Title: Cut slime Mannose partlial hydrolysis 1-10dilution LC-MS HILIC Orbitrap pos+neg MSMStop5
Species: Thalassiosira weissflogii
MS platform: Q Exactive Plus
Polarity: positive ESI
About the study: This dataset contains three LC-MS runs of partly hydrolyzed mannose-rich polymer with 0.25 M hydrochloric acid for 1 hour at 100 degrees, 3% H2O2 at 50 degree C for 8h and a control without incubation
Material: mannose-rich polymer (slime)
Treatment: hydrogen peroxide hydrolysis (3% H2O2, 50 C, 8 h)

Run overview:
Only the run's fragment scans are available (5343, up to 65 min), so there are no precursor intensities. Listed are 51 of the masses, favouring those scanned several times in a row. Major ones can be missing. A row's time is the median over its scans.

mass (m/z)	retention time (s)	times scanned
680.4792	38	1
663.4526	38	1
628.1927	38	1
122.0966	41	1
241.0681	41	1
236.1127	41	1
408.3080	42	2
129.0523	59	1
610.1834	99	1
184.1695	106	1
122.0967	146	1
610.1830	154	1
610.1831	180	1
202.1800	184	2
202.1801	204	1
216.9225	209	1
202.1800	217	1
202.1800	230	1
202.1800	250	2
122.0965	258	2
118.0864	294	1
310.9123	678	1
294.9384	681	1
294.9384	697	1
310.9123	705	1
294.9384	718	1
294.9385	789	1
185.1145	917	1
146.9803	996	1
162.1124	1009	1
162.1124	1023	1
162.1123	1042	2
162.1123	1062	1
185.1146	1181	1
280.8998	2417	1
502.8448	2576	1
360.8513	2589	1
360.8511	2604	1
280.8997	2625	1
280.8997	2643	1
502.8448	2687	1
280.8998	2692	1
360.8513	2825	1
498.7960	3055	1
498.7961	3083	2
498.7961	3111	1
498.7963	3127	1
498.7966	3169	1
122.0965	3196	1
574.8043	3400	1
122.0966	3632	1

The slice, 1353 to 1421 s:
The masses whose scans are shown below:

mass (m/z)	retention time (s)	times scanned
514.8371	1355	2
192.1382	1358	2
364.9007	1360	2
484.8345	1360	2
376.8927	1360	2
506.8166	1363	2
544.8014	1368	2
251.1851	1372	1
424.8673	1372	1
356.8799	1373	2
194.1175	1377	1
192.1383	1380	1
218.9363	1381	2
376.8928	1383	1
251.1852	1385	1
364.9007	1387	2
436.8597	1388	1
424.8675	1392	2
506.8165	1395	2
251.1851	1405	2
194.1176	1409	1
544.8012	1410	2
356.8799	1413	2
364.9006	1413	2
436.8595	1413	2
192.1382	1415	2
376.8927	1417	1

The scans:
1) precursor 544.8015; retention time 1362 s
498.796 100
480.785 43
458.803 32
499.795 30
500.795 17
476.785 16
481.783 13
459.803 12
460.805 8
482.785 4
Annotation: Reads as inorganic or metal-containing ion. (p = 0.80)

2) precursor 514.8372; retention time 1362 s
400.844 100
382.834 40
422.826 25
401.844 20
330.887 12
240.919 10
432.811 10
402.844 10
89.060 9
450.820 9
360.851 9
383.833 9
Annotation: Reads as inorganic or metal-containing ion. (p = 0.80)

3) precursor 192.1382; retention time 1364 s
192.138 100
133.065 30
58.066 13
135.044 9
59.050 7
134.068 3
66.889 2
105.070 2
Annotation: Likely formula C12H17NO ([M+H]+, ion C12H18NO+). (p = 0.75).
Peak assignments: 192.138: C12H18NO+ precursor | 133.065: C9H9O+ (loss of C3H9N) | 105.070: C8H9+ (loss of C4H9NO) | 59.050: C3H7O+ (loss of C9H11N) | 58.066: C3H8N+ (loss of C9H10O)

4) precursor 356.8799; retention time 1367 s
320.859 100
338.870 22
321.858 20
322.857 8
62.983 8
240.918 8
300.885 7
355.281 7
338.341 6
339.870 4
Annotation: Reads as inorganic or metal-containing ion. (p = 0.80)

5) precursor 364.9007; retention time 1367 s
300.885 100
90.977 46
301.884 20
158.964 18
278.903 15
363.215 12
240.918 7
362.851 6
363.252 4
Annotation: Reads as inorganic or metal-containing ion. (p = 0.80)

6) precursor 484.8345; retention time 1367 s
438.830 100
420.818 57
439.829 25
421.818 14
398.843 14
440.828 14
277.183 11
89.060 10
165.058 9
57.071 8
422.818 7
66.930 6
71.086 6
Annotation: Reads as inorganic or metal-containing ion. (p = 0.80)

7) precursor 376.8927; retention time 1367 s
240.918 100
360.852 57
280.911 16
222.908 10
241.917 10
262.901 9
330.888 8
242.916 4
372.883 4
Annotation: Reads as inorganic or metal-containing ion. (p = 0.80)

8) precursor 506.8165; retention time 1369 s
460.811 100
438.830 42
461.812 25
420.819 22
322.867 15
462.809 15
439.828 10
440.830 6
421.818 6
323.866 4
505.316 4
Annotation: Reads as inorganic or metal-containing ion. (p = 0.80)

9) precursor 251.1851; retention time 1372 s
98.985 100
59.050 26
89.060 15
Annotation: Ion formula C12H27O5+; adduct and structure open. Much of the strong signal is not assigned to this ion.

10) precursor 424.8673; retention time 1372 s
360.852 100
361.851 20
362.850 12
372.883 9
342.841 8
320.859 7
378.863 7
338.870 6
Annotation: Reads as inorganic or metal-containing ion. (p = 0.80)

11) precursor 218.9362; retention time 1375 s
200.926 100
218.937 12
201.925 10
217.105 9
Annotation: Reads as inorganic or metal-containing ion. (p = 0.80)

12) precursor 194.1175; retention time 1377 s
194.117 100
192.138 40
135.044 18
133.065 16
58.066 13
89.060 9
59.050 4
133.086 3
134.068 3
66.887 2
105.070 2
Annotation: Likely formula C11H15NO2 ([M+H]+, ion C11H16NO2+). (p = 0.81).
Possible structures for C11H15NO2 [M+H]+ (probability): 3,4-Methylenedioxy-N-methylamphetamine (MDMA), CNC(C)Cc1ccc2c(c1)OCO2: 0.44 | 1,3-Benzodioxolylbutanamine, CCC(N)Cc1ccc2c(c1)OCO2: 0.06 | other: 0.50
Peak assignments: 194.117: C11H16NO2+ precursor | 135.044: C8H7O2+ (loss of C3H9N) | 133.065: C9H9O+ (loss of C2H7NO) | 105.070: C8H9+ (loss of C3H7NO2) | 59.050: C3H7O+ (loss of C8H9NO) | 58.066: C3H8N+ (loss of C8H8O2)

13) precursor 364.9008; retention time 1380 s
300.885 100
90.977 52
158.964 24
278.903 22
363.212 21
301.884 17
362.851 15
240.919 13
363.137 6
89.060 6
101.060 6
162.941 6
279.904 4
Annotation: Reads as inorganic or metal-containing ion. (p = 0.80)

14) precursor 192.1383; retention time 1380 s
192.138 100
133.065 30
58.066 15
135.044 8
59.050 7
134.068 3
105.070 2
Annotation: Likely formula C12H17NO ([M+H]+, ion C12H18NO+). (p = 0.75).
Peak assignments: 192.138: C12H18NO+ precursor | 133.065: C9H9O+ (loss of C3H9N) | 105.070: C8H9+ (loss of C4H9NO) | 59.050: C3H7O+ (loss of C9H11N) | 58.066: C3H8N+ (loss of C9H10O)

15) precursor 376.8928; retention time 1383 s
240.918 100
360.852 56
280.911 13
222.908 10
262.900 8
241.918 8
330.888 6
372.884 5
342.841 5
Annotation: Reads as inorganic or metal-containing ion. (p = 0.80)

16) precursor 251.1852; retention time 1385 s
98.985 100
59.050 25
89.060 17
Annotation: Ion formula C12H27O5+; adduct and structure open. Much of the strong signal is not assigned to this ion.

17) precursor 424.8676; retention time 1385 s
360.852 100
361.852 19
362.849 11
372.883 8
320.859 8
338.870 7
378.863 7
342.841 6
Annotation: Reads as inorganic or metal-containing ion. (p = 0.80)

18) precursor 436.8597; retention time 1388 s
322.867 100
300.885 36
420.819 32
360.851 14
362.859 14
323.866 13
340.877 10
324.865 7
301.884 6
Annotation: Reads as inorganic or metal-containing ion. (p = 0.80)

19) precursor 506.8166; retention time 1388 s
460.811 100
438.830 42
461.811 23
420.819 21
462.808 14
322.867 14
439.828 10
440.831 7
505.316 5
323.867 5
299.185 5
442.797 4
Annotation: Reads as inorganic or metal-containing ion. (p = 0.80)

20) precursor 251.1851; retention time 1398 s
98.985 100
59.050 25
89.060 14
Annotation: Ion formula C12H27O5+; adduct and structure open. Much of the strong signal is not assigned to this ion.

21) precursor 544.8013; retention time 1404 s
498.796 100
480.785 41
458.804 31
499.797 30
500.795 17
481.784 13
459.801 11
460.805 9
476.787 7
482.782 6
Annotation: Reads as inorganic or metal-containing ion. (p = 0.80)

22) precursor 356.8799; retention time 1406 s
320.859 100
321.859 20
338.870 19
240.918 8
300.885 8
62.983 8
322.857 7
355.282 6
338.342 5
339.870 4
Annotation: Reads as inorganic or metal-containing ion. (p = 0.80)

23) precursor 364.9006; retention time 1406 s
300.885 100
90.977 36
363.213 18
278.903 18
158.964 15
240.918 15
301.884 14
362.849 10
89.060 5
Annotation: Reads as inorganic or metal-containing ion. (p = 0.80)

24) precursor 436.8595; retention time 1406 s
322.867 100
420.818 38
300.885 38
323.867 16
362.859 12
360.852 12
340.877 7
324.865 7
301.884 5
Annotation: Reads as inorganic or metal-containing ion. (p = 0.80)

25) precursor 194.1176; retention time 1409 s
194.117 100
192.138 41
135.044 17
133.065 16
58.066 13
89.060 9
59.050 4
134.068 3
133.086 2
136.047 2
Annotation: Likely formula C11H15NO2 ([M+H]+, ion C11H16NO2+). (p = 0.82).
Possible structures for C11H15NO2 [M+H]+ (probability): 3,4-Methylenedioxy-N-methylamphetamine (MDMA), CNC(C)Cc1ccc2c(c1)OCO2: 0.44 | 1-(3H-1,2-benzodioxol-6-yl)-N-methylpropan-2-amine, CNC(C)Cc1ccc2c(c1)OOC2: 0.06 | 1,3-Benzodioxolylbutanamine, CCC(N)Cc1ccc2c(c1)OCO2: 0.06 | other: 0.44
Peak assignments: 194.117: C11H16NO2+ precursor | 135.044: C8H7O2+ (loss of C3H9N) | 133.065: C9H9O+ (loss of C2H7NO) | 59.050: C3H7O+ (loss of C8H9NO) | 58.066: C3H8N+ (loss of C8H8O2)

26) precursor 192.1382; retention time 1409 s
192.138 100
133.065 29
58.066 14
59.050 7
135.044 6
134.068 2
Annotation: Likely formula C12H17NO ([M+H]+, ion C12H18NO+). (p = 0.75).
Peak assignments: 192.138: C12H18NO+ precursor | 133.065: C9H9O+ (loss of C3H9N) | 59.050: C3H7O+ (loss of C9H11N) | 58.066: C3H8N+ (loss of C9H10O)

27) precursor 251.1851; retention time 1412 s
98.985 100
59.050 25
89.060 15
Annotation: Ion formula C12H27O5+; adduct and structure open. Much of the strong signal is not assigned to this ion.

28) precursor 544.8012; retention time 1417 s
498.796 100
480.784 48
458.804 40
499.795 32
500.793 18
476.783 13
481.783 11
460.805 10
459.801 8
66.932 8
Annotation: Reads as inorganic or metal-containing ion. (p = 0.80)

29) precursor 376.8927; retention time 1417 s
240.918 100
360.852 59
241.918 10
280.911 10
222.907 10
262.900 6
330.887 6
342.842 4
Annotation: Reads as inorganic or metal-containing ion. (p = 0.80)

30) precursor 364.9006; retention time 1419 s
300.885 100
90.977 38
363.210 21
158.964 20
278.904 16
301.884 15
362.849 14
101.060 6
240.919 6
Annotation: Reads as inorganic or metal-containing ion. (p = 0.80)

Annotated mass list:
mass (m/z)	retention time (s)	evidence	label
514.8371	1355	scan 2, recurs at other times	probably an inorganic or metal-containing ion (perhaps background, or a peak's tail)
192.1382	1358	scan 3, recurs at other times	probably C12H17NO [M+H]+ (perhaps background, or a peak's tail)
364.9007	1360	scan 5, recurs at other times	probably an inorganic or metal-containing ion (perhaps background, or a peak's tail)
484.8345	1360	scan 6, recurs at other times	probably an inorganic or metal-containing ion (perhaps background, or a peak's tail)
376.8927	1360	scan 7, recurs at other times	probably an inorganic or metal-containing ion (perhaps background, or a peak's tail)
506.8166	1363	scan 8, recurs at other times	probably an inorganic or metal-containing ion (perhaps background, or a peak's tail)
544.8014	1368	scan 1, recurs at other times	probably an inorganic or metal-containing ion (perhaps background, or a peak's tail)
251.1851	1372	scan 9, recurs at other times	probably C12H27O5+ (the spectrum may be mixed) (perhaps background, or a peak's tail)
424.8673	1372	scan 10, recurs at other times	probably an inorganic or metal-containing ion (perhaps background, or a peak's tail)
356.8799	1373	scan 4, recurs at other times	probably an inorganic or metal-containing ion (perhaps background, or a peak's tail)
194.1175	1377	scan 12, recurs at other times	probably C11H15NO2 [M+H]+ (perhaps background, or a peak's tail)
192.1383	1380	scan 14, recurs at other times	probably C12H17NO [M+H]+ (perhaps background, or a peak's tail)
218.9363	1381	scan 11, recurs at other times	probably an inorganic or metal-containing ion (perhaps background, or a peak's tail)
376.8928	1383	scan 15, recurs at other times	probably an inorganic or metal-containing ion (perhaps background, or a peak's tail)
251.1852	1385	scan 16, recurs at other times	probably C12H27O5+ (the spectrum may be mixed) (perhaps background, or a peak's tail)
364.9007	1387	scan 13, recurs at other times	probably an inorganic or metal-containing ion (perhaps background, or a peak's tail)
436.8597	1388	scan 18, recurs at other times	probably an inorganic or metal-containing ion (perhaps background, or a peak's tail)
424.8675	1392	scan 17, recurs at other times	probably an inorganic or metal-containing ion (perhaps background, or a peak's tail)
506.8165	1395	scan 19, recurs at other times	probably an inorganic or metal-containing ion (perhaps background, or a peak's tail)
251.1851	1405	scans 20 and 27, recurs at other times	probably C12H27O5+ (the spectrum may be mixed) (perhaps background, or a peak's tail)
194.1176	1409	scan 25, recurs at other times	probably C11H15NO2 [M+H]+ (perhaps background, or a peak's tail)
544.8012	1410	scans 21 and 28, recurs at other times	probably an inorganic or metal-containing ion (perhaps background, or a peak's tail)
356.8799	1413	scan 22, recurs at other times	probably an inorganic or metal-containing ion (perhaps background, or a peak's tail)
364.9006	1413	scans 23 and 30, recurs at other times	probably an inorganic or metal-containing ion (perhaps background, or a peak's tail)
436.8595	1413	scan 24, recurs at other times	probably an inorganic or metal-containing ion (perhaps background, or a peak's tail)
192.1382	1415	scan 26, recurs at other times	probably C12H17NO [M+H]+ (perhaps background, or a peak's tail)
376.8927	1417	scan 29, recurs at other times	probably an inorganic or metal-containing ion (perhaps background, or a peak's tail)